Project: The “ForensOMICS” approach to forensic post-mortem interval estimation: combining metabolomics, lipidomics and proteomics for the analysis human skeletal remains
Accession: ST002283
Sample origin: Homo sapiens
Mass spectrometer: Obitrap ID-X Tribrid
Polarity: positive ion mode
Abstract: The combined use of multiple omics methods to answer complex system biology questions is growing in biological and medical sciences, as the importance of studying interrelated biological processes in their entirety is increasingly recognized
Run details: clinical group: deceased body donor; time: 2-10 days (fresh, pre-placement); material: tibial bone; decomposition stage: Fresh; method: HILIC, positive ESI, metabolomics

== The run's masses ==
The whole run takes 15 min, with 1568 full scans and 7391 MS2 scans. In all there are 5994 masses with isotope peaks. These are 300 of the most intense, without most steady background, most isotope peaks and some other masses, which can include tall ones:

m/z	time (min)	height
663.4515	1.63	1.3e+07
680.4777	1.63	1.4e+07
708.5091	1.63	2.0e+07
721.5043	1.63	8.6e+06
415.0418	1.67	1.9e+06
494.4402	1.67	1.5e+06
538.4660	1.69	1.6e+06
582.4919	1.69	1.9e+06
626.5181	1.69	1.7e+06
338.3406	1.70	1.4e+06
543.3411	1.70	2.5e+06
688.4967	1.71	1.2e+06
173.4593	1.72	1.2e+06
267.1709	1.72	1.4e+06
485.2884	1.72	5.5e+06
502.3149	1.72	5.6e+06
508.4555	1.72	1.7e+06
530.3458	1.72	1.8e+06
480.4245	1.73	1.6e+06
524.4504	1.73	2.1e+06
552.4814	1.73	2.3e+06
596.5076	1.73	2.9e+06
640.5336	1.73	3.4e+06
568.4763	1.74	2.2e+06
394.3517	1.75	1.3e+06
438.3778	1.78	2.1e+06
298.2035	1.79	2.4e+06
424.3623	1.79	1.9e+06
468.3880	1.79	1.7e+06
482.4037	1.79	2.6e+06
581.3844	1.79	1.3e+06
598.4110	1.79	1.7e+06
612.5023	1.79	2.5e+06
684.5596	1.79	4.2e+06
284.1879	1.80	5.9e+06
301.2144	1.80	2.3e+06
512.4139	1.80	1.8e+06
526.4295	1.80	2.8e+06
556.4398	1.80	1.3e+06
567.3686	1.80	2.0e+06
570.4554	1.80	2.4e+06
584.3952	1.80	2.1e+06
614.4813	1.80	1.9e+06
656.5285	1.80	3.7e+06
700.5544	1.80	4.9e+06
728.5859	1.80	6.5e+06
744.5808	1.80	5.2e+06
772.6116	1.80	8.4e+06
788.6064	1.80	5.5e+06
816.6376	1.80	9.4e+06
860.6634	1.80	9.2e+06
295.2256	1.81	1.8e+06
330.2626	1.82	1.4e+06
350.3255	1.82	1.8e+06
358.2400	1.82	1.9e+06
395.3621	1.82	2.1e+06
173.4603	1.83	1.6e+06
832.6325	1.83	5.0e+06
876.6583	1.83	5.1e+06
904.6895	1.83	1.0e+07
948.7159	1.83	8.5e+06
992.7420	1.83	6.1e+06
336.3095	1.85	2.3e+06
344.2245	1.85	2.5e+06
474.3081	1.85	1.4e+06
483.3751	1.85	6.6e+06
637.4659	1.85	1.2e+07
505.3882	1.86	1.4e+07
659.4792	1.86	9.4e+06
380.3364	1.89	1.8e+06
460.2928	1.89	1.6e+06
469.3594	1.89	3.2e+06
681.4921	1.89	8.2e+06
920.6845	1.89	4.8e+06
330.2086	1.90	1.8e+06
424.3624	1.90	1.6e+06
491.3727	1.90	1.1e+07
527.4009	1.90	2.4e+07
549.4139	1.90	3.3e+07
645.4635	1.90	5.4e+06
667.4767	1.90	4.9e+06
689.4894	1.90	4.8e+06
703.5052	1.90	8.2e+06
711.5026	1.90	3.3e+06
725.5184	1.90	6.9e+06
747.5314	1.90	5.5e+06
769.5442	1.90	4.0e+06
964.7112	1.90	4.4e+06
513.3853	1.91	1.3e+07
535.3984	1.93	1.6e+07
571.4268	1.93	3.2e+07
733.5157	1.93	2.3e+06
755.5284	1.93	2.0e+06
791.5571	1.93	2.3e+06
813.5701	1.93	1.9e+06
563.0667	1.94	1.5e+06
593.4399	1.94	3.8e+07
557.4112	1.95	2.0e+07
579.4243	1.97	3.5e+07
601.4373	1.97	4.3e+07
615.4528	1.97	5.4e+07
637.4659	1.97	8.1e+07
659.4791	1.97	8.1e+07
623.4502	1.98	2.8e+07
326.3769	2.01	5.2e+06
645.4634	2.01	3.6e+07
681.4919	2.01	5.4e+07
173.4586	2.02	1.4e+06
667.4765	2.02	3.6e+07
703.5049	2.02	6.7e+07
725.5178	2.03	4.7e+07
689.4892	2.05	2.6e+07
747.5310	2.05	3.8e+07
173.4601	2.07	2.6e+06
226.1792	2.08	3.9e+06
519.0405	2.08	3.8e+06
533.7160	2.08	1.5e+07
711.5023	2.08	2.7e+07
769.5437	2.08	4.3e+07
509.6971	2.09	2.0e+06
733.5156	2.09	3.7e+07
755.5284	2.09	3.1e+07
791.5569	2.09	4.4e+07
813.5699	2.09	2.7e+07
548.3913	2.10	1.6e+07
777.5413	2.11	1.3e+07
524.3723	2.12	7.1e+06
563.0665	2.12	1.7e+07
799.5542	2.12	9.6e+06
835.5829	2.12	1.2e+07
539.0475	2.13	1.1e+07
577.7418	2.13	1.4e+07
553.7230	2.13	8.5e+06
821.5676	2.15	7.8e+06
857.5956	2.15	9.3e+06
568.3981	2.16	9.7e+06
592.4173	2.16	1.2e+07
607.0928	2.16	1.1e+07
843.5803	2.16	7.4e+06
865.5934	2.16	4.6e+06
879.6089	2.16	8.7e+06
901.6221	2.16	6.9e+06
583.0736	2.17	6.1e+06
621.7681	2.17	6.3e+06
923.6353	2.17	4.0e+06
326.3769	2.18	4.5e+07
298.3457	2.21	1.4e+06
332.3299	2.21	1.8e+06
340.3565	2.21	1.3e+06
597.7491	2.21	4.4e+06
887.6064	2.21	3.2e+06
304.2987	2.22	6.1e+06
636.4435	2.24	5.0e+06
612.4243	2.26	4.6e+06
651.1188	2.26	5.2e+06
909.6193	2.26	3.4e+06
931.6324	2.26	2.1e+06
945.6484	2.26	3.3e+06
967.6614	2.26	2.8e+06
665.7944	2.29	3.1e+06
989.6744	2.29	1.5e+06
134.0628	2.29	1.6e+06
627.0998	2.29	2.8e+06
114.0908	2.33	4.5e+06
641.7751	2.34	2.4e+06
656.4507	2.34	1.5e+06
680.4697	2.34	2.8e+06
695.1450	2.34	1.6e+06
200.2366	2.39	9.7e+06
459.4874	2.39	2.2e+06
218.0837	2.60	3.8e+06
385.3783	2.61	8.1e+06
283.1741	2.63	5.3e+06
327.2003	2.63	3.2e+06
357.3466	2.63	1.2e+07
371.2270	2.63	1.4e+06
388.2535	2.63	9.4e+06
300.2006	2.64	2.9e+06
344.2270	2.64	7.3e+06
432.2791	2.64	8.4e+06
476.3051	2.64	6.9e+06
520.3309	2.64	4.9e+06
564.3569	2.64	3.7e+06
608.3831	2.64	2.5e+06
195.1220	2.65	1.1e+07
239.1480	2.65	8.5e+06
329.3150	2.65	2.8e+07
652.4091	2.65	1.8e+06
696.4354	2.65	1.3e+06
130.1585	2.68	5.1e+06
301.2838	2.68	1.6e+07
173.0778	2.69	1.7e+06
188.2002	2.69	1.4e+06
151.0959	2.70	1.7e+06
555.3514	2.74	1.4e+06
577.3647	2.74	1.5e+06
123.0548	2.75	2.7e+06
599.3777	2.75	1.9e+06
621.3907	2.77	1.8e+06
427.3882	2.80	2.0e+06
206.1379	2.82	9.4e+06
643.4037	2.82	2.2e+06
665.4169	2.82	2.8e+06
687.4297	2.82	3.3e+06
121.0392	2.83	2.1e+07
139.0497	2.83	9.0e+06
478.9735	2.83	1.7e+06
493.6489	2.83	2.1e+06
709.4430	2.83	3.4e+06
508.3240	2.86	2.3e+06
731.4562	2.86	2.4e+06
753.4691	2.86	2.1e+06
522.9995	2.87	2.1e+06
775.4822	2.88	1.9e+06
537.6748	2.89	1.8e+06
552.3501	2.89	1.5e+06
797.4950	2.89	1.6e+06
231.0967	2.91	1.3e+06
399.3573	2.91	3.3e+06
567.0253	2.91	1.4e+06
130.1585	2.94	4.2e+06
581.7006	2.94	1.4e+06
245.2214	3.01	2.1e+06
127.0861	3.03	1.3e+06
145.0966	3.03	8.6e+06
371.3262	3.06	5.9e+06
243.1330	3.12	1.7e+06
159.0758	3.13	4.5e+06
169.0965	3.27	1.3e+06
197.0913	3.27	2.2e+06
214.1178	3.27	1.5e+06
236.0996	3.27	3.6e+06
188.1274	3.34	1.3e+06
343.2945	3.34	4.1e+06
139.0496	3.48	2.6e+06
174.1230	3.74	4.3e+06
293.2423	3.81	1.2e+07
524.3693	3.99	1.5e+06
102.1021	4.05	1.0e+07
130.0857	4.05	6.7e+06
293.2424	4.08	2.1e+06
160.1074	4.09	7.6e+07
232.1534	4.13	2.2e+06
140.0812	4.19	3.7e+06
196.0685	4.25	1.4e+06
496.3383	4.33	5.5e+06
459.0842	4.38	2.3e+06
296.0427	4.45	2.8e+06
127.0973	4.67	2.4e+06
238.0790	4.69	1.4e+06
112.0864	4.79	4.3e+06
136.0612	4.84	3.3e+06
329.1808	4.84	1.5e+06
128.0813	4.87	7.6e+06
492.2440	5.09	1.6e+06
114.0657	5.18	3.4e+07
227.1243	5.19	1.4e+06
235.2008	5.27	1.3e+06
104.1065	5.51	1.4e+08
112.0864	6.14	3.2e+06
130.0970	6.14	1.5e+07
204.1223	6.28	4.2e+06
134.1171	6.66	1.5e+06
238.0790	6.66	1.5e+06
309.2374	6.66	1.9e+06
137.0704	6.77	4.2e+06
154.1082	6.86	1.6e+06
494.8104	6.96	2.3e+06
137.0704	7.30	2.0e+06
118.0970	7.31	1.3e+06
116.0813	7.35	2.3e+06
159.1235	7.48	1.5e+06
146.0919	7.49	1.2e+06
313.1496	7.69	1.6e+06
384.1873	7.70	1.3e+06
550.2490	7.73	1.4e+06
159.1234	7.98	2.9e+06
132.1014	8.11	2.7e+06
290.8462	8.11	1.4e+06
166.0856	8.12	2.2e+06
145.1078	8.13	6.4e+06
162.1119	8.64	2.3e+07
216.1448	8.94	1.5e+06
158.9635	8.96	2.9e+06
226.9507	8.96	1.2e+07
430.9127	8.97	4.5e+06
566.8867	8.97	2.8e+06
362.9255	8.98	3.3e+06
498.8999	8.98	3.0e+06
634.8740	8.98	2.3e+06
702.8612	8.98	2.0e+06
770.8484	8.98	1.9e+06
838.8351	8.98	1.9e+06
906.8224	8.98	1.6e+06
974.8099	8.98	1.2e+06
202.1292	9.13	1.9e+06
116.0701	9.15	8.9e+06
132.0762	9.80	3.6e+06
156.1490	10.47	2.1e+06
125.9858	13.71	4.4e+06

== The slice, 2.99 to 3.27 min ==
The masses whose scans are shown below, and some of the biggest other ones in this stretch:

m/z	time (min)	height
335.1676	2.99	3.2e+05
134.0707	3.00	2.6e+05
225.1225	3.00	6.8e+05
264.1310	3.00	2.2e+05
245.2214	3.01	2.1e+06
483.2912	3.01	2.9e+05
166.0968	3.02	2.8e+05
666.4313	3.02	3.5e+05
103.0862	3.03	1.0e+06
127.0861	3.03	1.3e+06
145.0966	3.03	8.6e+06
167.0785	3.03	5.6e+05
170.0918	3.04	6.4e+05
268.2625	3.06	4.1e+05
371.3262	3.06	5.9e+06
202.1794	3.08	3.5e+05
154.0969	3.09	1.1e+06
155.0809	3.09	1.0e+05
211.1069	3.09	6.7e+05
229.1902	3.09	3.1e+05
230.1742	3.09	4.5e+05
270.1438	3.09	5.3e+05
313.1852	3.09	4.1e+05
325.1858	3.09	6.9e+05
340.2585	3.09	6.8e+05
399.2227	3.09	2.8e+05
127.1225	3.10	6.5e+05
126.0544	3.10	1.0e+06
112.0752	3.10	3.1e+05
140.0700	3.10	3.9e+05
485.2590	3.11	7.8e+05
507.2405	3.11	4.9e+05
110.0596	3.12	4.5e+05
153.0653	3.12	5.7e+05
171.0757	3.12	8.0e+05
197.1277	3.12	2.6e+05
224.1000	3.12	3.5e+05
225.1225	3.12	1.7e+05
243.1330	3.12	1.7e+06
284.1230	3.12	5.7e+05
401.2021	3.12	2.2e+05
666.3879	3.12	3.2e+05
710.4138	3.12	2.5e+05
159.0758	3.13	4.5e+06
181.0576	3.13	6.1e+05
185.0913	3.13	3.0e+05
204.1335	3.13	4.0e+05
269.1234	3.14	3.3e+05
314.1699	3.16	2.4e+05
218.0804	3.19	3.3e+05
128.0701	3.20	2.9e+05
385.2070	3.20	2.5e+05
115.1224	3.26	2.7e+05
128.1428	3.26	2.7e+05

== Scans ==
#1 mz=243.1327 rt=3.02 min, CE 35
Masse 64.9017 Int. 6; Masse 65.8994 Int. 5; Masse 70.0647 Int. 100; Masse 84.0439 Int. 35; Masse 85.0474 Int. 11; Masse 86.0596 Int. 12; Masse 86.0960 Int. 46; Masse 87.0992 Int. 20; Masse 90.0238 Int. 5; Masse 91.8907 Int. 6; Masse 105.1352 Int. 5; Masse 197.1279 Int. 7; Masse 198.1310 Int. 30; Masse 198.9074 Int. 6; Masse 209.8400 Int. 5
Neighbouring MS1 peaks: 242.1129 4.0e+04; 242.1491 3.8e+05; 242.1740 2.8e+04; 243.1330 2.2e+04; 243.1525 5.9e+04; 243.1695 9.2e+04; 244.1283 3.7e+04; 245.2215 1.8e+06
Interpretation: No confident formula. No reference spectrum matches. The spectrum may be mixed.

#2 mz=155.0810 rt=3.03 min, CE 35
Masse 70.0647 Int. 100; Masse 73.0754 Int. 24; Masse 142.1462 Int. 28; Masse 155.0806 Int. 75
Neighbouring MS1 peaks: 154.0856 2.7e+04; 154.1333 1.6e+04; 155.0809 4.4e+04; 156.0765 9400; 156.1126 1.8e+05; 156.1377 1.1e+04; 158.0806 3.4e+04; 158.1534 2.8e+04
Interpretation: Ion C7H11N2O2+, likely [M+H]+ of C7H10N2O2; structure open. Estimated probability 0.89.
Ranked candidates for C7H10N2O2 [M+H]+:
  Cyclo-prolylglycine, O=C1NCC(=O)N2CCCC12 0.36
  other 0.64
Fragment ions:
  70.0647: C4H8N+
  73.0754: C3H9N2+
  155.0806: C7H11N2O2+ (precursor)

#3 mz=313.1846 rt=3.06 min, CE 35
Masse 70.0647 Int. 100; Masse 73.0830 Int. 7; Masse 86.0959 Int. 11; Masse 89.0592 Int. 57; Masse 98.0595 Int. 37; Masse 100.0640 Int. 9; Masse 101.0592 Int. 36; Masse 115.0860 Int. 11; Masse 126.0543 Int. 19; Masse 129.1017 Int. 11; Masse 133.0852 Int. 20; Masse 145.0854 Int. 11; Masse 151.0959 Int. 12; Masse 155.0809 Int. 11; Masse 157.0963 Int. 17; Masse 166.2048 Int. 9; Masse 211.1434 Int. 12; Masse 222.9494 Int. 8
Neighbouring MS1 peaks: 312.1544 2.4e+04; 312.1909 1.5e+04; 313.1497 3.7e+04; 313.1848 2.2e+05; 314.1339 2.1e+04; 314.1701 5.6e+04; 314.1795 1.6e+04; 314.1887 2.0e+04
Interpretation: Ion formula probably C14H25N4O4+. This scan alone may not settle the call. Estimated probability 0.85.
Ranked candidates for C14H24N4O4 [M+H]+:
  CC(C)CC(NC(=O)C1CCCN1C=O)C(=O)NCC(N)=O 0.08
  CCC(C)C(NC(=O)C1CCCN1C=O)C(=O)NCC(N)=O (in silico) 0.03
  other 0.89
Fragment ions:
  70.0647: C4H8N+
  86.0959: C5H12N+
  98.0595: C5H8NO+
  101.0592: C5H9O2+
  115.0860: C5H11N2O+
  126.0543: C6H8NO2+
  129.1017: C6H13N2O+
  145.0854: C7H13O3+
  151.0959: C6H15O4+
  155.0809: C7H11N2O2+
  157.0963: C7H13N2O2+
  211.1434: C11H19N2O2+

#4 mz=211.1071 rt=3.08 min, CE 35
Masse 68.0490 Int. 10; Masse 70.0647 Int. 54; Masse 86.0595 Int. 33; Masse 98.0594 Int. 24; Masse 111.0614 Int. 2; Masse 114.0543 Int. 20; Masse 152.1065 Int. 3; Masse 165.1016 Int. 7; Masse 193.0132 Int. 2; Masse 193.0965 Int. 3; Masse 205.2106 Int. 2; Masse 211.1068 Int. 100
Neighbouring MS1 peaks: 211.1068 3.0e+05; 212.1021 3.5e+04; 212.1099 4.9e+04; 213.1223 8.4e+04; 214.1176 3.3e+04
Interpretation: Tentatively Cyclic-Pro-hyp, O=C1C2CC(O)CN2C(=O)C2CCCN12 or a related isomer (C10H14N2O3, [M+H]+). Estimated probability 0.59. Likely class: Carboxylic acids and derivatives.
Fragment ions:
  68.0490: C4H6N+
  70.0647: C4H8N+
  86.0595: C4H8NO+
  98.0594: C5H8NO+
  114.0543: C5H8NO2+
  152.1065: C9H14NO+
  165.1016: C9H13N2O+
  193.0965: C10H13N2O2+
  211.1068: C10H15N2O3+ (precursor)

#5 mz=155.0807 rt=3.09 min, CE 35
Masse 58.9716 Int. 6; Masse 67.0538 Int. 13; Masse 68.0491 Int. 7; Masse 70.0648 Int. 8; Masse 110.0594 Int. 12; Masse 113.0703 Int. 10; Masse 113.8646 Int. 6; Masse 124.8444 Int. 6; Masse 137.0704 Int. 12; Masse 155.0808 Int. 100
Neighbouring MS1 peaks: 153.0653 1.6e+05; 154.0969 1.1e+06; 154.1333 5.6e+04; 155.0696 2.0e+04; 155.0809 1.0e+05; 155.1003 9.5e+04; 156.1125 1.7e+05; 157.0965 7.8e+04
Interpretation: Ion formula probably C7H11N2O2+. Estimated probability 0.51. The spectrum may be mixed.
Fragment ions:
  67.0538: C5H7+
  68.0491: C4H6N+
  70.0648: C4H8N+
  110.0594: C6H8NO+
  113.0703: C5H9N2O+
  137.0704: C7H9N2O+
  155.0808: C7H11N2O2+ (precursor)

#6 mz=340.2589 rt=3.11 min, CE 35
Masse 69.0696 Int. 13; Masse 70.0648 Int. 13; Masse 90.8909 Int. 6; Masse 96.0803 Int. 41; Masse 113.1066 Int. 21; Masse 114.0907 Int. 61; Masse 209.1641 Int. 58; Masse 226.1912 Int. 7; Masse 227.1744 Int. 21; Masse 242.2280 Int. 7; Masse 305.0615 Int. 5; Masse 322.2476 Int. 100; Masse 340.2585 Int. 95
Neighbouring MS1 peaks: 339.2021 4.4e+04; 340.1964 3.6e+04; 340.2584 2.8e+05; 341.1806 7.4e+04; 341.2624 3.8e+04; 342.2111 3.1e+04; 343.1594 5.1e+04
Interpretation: [M+H]+ of C18H33N3O3, probably O=C1CCCCCNC(=O)CCCCCNC(=O)CCCCCN1. Estimated probability 0.75.
Ranked candidates for C18H33N3O3 [M+H]+:
  O=C1CCCCCNC(=O)CCCCCNC(=O)CCCCCN1 0.75
  other 0.25
Fragment ions:
  69.0696: C5H9+
  70.0648: C4H8N+
  96.0803: C6H10N+
  113.1066: C6H13N2+
  114.0907: C6H12NO+
  209.1641: C12H21N2O+
  227.1744: C12H23N2O2+
  322.2476: C18H32N3O2+
  340.2585: C18H34N3O3+ (precursor)

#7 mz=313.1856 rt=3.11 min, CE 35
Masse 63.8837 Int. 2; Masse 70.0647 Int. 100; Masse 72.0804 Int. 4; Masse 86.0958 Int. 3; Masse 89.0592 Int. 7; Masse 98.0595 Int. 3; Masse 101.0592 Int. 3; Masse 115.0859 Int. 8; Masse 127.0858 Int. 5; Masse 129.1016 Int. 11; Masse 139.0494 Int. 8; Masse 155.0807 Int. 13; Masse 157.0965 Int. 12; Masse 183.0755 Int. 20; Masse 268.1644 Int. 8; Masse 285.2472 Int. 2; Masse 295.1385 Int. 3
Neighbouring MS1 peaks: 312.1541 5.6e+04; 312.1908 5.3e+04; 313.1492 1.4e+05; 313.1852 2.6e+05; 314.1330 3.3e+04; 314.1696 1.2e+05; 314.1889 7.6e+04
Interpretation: Ion formula probably C14H25N4O4+. Estimated probability 0.63.
Fragment ions:
  70.0647: C4H8N+
  72.0804: C4H10N+
  115.0859: C5H11N2O+
  127.0858: C6H11N2O+
  129.1016: C6H13N2O+
  139.0494: C6H7N2O2+
  155.0807: C7H11N2O2+
  157.0965: C7H13N2O2+
  183.0755: C8H11N2O3+
  268.1644: C13H22N3O3+

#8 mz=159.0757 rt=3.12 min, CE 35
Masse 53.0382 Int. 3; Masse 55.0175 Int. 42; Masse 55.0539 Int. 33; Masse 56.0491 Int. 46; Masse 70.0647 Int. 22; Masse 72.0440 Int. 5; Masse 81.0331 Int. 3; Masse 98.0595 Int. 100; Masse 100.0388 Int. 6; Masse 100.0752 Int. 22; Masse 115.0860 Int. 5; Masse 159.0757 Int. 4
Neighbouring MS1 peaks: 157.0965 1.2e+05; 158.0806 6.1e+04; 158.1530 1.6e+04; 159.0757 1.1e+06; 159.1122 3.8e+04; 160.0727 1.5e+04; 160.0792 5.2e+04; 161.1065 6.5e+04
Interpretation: Composition C6H11N2O3+; not identified further. Estimated probability 0.99.
Ranked candidates for C6H10N2O3 [M+H]+:
  (5-oxopyrrolidin-2-yl)methylcarbamic acid, O=C(O)NCC1CCC(=O)N1 0.08
  3-(2-oxo-1,3-oxazolidin-5-yl)propanamide, NC(=O)CCC1CNC(=O)O1 0.05
  (6-oxopiperidin-3-yl)carbamic acid, O=C(O)NC1CCC(=O)NC1 0.03
  other 0.84
Fragment ions:
  55.0175: C3H3O+
  55.0539: C4H7+
  56.0491: C3H6N+
  70.0647: C4H8N+
  72.0440: C3H6NO+
  98.0595: C5H8NO+
  100.0388: C4H6NO2+
  100.0752: C5H10NO+
  115.0860: C5H11N2O+
  159.0757: C6H11N2O3+ (precursor)

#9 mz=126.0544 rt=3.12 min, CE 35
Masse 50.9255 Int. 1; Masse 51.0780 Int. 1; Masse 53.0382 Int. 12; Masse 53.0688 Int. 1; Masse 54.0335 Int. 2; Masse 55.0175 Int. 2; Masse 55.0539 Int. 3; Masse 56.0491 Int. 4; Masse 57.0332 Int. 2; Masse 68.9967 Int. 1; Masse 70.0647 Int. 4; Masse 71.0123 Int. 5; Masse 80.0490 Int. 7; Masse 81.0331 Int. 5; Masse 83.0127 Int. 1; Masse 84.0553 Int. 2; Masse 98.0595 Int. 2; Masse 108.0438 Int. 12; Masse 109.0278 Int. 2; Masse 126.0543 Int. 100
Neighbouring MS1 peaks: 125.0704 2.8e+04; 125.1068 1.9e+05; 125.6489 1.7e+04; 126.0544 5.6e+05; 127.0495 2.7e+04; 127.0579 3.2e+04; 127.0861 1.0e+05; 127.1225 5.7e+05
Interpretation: Composition C6H8NO2+; not identified further. Possibly formed in the source. Estimated probability 1.00.
Fragment ions:
  53.0382: C4H5+
  54.0335: C3H4N+
  55.0175: C3H3O+
  55.0539: C4H7+
  56.0491: C3H6N+
  57.0332: C3H5O+
  68.9967: C3HO2+
  70.0647: C4H8N+
  71.0123: C3H3O2+
  80.0490: C5H6N+
  81.0331: C5H5O+
  83.0127: C4H3O2+
  98.0595: C5H8NO+
  108.0438: C6H6NO+
  109.0278: C6H5O2+
  126.0543: C6H8NO2+ (precursor)

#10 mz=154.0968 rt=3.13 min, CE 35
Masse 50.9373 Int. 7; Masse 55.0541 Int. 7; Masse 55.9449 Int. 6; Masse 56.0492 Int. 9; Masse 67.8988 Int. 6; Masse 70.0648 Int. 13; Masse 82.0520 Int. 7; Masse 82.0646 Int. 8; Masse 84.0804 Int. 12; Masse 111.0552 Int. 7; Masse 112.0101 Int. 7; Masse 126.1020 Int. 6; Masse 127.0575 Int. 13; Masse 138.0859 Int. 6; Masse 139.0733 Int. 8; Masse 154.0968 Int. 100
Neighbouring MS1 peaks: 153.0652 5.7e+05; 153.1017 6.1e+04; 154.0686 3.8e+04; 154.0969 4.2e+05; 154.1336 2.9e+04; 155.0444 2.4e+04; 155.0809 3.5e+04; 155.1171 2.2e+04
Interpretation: Ion formula probably C7H12N3O+. Estimated probability 0.85.
Fragment ions:
  55.0541: C4H7+
  56.0492: C3H6N+
  70.0648: C4H8N+
  82.0646: C5H8N+
  84.0804: C5H10N+
  111.0552: C5H7N2O+
  126.1020: C6H12N3+
  139.0733: C6H9N3O+•
  154.0968: C7H12N3O+ (precursor)

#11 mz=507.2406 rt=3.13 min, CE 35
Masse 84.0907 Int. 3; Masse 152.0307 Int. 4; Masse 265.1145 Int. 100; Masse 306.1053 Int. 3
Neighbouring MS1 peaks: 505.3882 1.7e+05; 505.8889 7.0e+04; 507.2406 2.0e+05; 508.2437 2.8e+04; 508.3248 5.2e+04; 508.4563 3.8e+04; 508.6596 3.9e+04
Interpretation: Ion formula probably C22H36N4NaO8+. This scan alone may not settle the call. Estimated probability 0.71.
Fragment ions:
  265.1145: C11H18N2NaO4+

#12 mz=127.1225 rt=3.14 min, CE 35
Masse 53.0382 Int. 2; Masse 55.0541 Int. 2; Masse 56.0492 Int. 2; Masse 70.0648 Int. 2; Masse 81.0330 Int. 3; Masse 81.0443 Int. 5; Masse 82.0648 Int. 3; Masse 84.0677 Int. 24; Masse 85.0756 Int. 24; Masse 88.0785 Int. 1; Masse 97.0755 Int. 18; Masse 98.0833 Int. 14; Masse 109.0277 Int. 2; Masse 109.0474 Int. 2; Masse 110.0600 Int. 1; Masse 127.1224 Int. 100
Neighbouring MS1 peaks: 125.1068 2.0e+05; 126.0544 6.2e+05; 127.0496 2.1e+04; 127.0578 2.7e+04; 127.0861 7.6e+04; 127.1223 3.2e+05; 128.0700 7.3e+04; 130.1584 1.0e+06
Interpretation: [M+H]+ of C7H14N2; best candidate, uncertain: 2-butyl-4,5-dihydro-1H-imidazole, CCCCC1=NCCN1. Estimated probability 0.51.
Ranked candidates for C7H14N2 [M+H]+:
  2-butyl-4,5-dihydro-1H-imidazole, CCCCC1=NCCN1 0.51
  4-butyl-2,3-dihydro-1H-imidazole, CCCCC1=CNCN1 0.05
  other 0.44
Fragment ions:
  53.0382: C4H5+
  55.0541: C4H7+
  56.0492: C3H6N+
  70.0648: C4H8N+
  82.0648: C5H8N+
  85.0756: C4H9N2+
  97.0755: C5H9N2+
  127.1224: C7H15N2+ (precursor)

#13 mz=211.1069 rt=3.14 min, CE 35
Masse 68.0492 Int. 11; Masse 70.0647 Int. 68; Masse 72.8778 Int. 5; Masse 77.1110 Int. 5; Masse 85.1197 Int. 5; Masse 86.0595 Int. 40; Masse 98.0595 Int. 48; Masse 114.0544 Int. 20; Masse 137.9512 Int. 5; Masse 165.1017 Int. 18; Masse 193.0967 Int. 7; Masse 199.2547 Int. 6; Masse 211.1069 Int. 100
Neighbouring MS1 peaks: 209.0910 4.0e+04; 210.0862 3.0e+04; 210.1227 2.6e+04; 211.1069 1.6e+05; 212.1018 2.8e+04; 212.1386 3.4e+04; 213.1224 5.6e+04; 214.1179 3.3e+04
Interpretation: Tentatively Cyclic-Pro-hyp, O=C1C2CC(O)CN2C(=O)C2CCCN12 or a related isomer (C10H14N2O3, [M+H]+). Estimated probability 0.58.
Fragment ions:
  68.0492: C4H6N+
  70.0647: C4H8N+
  86.0595: C4H8NO+
  98.0595: C5H8NO+
  114.0544: C5H8NO2+
  165.1017: C9H13N2O+
  193.0967: C10H13N2O2+
  211.1069: C10H15N2O3+ (precursor)

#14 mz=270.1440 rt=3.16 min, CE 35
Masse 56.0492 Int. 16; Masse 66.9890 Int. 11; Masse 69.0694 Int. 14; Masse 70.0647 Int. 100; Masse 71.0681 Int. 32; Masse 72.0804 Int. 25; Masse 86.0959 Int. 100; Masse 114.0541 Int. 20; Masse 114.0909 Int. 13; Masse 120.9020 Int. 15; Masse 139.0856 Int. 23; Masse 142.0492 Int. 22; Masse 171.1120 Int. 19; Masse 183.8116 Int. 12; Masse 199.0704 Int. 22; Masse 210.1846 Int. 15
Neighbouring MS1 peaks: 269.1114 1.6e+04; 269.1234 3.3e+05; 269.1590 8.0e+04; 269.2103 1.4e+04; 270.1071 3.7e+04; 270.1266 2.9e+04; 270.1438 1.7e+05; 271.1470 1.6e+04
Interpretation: Ion formula probably C12H20N3O4+. Estimated probability 0.61.
Fragment ions:
  56.0492: C3H6N+
  69.0694: C5H9+
  70.0647: C4H8N+
  72.0804: C4H10N+
  86.0959: C5H12N+
  114.0541: C5H8NO2+
  114.0909: C6H12NO+
  139.0856: C7H11N2O+
  142.0492: C6H8NO3+
  171.1120: C8H15N2O2+
  199.0704: C8H11N2O4+

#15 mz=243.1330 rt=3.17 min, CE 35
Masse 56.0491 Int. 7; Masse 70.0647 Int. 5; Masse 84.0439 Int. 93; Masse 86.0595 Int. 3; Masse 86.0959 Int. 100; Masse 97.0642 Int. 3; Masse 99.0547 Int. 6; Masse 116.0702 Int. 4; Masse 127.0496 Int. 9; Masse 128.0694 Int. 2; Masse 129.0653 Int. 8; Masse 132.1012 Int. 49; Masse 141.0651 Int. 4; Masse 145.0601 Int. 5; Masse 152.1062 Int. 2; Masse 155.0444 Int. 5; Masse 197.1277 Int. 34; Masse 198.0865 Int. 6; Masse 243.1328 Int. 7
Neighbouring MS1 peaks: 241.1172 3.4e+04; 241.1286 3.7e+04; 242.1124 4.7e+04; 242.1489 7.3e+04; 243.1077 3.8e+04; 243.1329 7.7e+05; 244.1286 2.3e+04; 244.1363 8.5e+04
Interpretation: Level 3: related to the [M+H]+ ion of Pyroglutamylvaline, CC(C)C(NC(=O)C1CCC(=O)N1)C(=O)O, with +CH2 (+14.0157 Da). Likely C11H18N2O4, observed as [M+H]+. Most simply one more CH2 (methylated form or homolog), position undetermined. The link is tentative.
Fragment ions:
  56.0491: C3H6N+
  70.0647: C4H8N+
  84.0439: C4H6NO+
  86.0959: C5H12N+
  116.0702: C5H10NO2+
  129.0653: C5H9N2O2+
  132.1012: C6H14NO2+
  152.1062: C9H14NO+
  197.1277: C10H17N2O2+
  243.1328: C11H19N2O4+ (precursor)

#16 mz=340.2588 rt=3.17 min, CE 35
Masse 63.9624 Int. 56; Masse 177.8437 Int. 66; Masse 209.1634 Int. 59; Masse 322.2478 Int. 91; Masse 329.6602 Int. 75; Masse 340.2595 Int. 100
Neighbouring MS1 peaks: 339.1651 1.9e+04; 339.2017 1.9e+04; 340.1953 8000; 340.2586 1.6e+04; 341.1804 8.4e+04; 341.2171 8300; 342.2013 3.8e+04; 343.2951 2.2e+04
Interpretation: Ion formula probably C18H34N3O3+. This scan alone may not settle the call.

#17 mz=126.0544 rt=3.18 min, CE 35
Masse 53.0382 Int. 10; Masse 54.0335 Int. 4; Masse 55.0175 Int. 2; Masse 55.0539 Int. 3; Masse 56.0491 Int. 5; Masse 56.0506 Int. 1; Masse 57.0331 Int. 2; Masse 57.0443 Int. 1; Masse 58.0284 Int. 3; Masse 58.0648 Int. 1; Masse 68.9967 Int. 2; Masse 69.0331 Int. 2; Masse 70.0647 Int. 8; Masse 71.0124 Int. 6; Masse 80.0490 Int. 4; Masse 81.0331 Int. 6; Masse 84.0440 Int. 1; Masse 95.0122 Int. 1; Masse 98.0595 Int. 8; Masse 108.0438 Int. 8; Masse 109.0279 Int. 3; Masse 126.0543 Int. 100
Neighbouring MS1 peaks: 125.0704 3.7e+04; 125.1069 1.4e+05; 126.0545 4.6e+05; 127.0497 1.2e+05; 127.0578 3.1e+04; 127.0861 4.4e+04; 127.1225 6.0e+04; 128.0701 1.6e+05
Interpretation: Composition C6H8NO2+; not identified further. Estimated probability 1.00.
Fragment ions:
  53.0382: C4H5+
  54.0335: C3H4N+
  55.0175: C3H3O+
  55.0539: C4H7+
  56.0491: C3H6N+
  57.0331: C3H5O+
  58.0284: C2H4NO+
  68.9967: C3HO2+
  69.0331: C4H5O+
  70.0647: C4H8N+
  71.0124: C3H3O2+
  80.0490: C5H6N+
  81.0331: C5H5O+
  84.0440: C4H6NO+
  95.0122: C5H3O2+
  98.0595: C5H8NO+
  108.0438: C6H6NO+
  109.0279: C6H5O2+
  126.0543: C6H8NO2+ (precursor)

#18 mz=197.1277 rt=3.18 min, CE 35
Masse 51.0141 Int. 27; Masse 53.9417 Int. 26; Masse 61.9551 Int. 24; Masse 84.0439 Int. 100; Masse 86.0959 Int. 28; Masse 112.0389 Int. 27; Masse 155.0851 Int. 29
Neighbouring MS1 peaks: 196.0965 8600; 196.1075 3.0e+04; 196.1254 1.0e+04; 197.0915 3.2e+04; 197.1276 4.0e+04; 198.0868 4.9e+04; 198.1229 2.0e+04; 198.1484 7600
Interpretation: Comes out with scan 15, which has this ion among its fragments, so it may be a piece formed before the scan. Going by this scan only: [M+H]+ of C10H16N2O2; best candidate, uncertain: Fasoracetam, O=C1CCC(C(=O)N2CCCCC2)N1. Estimated probability 0.61. Likely class: Carboxylic acids and derivatives.
Ranked candidates for C10H16N2O2 [M+H]+:
  Fasoracetam, O=C1CCC(C(=O)N2CCCCC2)N1 0.61
  other 0.39
Fragment ions:
  84.0439: C4H6NO+
  86.0959: C5H12N+
  112.0389: C5H6NO2+

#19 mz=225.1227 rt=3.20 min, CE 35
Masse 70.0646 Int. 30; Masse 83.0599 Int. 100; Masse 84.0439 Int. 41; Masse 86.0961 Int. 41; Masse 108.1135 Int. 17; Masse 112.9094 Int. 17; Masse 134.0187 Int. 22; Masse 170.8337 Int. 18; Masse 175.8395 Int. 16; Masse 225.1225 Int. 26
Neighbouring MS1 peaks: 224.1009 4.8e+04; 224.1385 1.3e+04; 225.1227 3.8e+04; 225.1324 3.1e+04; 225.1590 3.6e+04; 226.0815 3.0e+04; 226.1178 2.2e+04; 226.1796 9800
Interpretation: Ion formula probably C11H17N2O3+. Estimated probability 0.70. The spectrum may be mixed.
Fragment ions:
  70.0646: C4H8N+
  83.0599: C4H7N2+
  84.0439: C4H6NO+
  86.0961: C5H12N+
  225.1225: C11H17N2O3+ (precursor)

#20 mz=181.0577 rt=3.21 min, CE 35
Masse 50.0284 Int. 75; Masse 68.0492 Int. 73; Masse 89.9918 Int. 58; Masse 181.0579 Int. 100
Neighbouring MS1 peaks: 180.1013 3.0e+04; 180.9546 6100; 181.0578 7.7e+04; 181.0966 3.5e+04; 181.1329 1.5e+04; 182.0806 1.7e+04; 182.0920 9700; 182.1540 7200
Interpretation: Ion formula probably C6H10N2NaO3+. This ion alone may not settle the call.

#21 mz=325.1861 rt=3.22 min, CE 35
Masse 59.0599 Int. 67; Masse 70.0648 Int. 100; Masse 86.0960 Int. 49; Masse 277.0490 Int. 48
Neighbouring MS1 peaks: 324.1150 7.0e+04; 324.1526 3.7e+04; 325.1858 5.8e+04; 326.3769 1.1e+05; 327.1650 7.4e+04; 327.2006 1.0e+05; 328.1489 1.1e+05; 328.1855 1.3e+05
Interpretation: Ion C15H25N4O4+, likely [M+H]+ of C15H24N4O4; structure open. This scan alone may not settle the call. Estimated probability 0.87.
Ranked candidates for C15H24N4O4 [M+H]+:
  CC(NC(=O)C1CCCN1C=O)C(=O)NCC(=O)N1CCCC1 (in silico) 0.14
  other 0.86
Fragment ions:
  59.0599: C2H7N2+
  70.0648: C4H8N+
  86.0960: C5H12N+

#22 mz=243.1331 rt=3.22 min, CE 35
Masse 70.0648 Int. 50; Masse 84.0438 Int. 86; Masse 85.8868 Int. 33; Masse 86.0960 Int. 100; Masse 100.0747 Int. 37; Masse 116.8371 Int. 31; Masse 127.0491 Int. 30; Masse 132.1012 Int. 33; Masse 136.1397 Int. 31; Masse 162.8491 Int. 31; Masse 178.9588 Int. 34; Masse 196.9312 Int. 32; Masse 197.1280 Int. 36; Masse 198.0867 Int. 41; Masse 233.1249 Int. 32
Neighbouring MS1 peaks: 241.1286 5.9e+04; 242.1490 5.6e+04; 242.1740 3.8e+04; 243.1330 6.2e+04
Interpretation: Ion C11H19N2O4+, likely [M+H]+ of C11H18N2O4; structure open. Estimated probability 0.88. Likely class: Carboxylic acids and derivatives.
Fragment ions:
  70.0648: C4H8N+
  84.0438: C4H6NO+
  86.0960: C5H12N+
  100.0747: C5H10NO+
  127.0491: C5H7N2O2+
  132.1012: C6H14NO2+
  197.1280: C10H17N2O2+
  198.0867: C10H14O4+•

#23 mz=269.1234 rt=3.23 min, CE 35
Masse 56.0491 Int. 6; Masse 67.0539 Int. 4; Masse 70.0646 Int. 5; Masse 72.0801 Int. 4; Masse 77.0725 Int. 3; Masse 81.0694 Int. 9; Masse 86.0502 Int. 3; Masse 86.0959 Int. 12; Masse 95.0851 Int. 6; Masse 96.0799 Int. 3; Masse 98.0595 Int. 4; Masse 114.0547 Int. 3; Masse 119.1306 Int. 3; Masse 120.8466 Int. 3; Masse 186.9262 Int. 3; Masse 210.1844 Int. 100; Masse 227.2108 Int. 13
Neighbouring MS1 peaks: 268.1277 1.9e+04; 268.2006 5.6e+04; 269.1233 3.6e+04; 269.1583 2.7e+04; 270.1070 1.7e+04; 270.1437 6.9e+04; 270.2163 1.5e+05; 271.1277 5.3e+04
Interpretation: Composition C11H17N4O4+; not identified further. This scan alone may not settle the call. Much of the strong signal is not assigned to this ion.

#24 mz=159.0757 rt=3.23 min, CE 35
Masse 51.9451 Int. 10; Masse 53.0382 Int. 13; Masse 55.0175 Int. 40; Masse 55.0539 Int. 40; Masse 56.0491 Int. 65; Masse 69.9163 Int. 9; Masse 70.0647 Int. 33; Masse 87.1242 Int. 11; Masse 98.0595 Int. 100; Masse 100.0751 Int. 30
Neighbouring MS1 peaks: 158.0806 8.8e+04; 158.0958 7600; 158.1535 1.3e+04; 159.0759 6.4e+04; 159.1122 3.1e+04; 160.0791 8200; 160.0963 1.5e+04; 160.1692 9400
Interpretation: Composition C6H11N2O3+; not identified further. Estimated probability 0.99.
Ranked candidates for C6H10N2O3 [M+H]+:
  (5-oxopyrrolidin-2-yl)methylcarbamic acid, O=C(O)NCC1CCC(=O)N1 0.08
  3-(2-oxo-1,3-oxazolidin-5-yl)propanamide, NC(=O)CCC1CNC(=O)O1 0.05
  (6-oxopiperidin-3-yl)carbamic acid, O=C(O)NC1CCC(=O)NC1 0.03
  other 0.84
Fragment ions:
  53.0382: C4H5+
  55.0175: C3H3O+
  55.0539: C4H7+
  56.0491: C3H6N+
  70.0647: C4H8N+
  98.0595: C5H8NO+
  100.0751: C5H10NO+

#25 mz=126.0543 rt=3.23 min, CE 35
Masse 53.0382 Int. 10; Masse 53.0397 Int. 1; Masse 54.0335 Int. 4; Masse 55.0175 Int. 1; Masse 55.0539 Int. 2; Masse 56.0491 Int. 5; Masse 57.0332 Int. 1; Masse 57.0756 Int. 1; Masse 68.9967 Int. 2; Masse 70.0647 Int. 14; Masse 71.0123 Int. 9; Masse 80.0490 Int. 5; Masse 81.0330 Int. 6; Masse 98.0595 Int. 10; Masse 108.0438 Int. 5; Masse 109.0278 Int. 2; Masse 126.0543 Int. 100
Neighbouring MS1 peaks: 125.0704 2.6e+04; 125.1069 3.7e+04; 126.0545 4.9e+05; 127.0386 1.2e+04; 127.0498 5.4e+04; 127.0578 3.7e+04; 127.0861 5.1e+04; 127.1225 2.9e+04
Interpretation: Composition C6H8NO2+; not identified further. Estimated probability 1.00.
Fragment ions:
  53.0382: C4H5+
  54.0335: C3H4N+
  55.0175: C3H3O+
  55.0539: C4H7+
  56.0491: C3H6N+
  57.0332: C3H5O+
  68.9967: C3HO2+
  70.0647: C4H8N+
  71.0123: C3H3O2+
  80.0490: C5H6N+
  81.0330: C5H5O+
  98.0595: C5H8NO+
  108.0438: C6H6NO+
  109.0278: C6H5O2+
  126.0543: C6H8NO2+ (precursor)

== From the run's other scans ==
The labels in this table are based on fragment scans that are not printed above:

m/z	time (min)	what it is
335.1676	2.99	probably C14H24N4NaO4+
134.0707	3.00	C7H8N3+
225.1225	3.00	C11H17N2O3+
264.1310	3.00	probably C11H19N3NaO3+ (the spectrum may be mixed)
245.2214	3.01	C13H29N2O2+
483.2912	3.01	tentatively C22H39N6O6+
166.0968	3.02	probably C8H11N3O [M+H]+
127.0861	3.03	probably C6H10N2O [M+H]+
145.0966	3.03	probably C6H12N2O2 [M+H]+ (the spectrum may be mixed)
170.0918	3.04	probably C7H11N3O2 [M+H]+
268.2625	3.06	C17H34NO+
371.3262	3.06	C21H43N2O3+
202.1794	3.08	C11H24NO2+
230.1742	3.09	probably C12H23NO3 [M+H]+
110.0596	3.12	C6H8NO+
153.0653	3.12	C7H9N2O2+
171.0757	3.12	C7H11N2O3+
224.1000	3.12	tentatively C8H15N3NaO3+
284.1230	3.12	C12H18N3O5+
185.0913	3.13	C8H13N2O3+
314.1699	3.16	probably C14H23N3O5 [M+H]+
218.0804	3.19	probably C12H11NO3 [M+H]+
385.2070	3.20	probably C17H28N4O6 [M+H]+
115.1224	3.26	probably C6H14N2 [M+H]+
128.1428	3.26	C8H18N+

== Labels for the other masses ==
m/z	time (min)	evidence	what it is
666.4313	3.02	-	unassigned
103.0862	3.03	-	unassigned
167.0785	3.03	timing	probably [M+Na]+ of the molecule that gives 145.0966 (C6H12N2O2)
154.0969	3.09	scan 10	tentatively C7H12N3O+
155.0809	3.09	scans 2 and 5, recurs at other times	probably C7H10N2O2 [M+H]+ (perhaps background, or a peak's tail)
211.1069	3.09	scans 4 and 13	tentatively Cyclic-Pro-hyp or an isomer, C10H14N2O3 [M+H]+
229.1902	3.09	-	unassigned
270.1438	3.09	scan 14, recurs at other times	tentatively C12H20N3O4+ (perhaps background, or a peak's tail)
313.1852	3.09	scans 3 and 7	tentatively C14H25N4O4+
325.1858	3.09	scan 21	probably C15H24N4O4 [M+H]+
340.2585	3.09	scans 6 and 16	likely O=C1CCCCCNC(=O)CCCCCNC(=O)CCCCCN1, C18H33N3O3 [M+H]+, usually a lab contaminant
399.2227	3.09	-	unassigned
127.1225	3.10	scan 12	tentatively 2-butyl-4,5-dihydro-1H-imidazole, C7H14N2 [M+H]+
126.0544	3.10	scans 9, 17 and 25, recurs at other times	C6H8NO2+ (perhaps background, or a peak's tail)
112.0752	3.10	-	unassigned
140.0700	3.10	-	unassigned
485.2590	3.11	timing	probably [2M+H]+ of the molecule that gives 243.1330 (C11H18N2O4)
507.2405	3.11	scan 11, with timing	probably [2M+Na]+ of the molecule that gives 243.1330 (C11H18N2O4)
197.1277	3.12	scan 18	tentatively Fasoracetam, C10H16N2O2 [M+H]+
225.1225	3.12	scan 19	tentatively C11H17N2O3+ (the spectrum may be mixed)
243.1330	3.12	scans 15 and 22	probably C11H18N2O4 [M+H]+
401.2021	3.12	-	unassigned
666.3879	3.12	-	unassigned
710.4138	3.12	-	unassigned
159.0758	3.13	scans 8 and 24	C6H11N2O3+
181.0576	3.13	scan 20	tentatively C6H10N2NaO3+
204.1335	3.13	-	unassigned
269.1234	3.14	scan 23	probably C11H17N4O4+ (the spectrum may be mixed)
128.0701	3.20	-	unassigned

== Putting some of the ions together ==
- At 3.03 min, 2 masses probably come from one molecule, C6H12N2O2: 145.0966 [M+H]+ and 167.0785 [M+Na]+.
- At 3.12 min, 3 masses probably come from one molecule, C11H18N2O4: 243.1330 [M+H]+, 485.2590 [2M+H]+ and 507.2405 [2M+Na]+.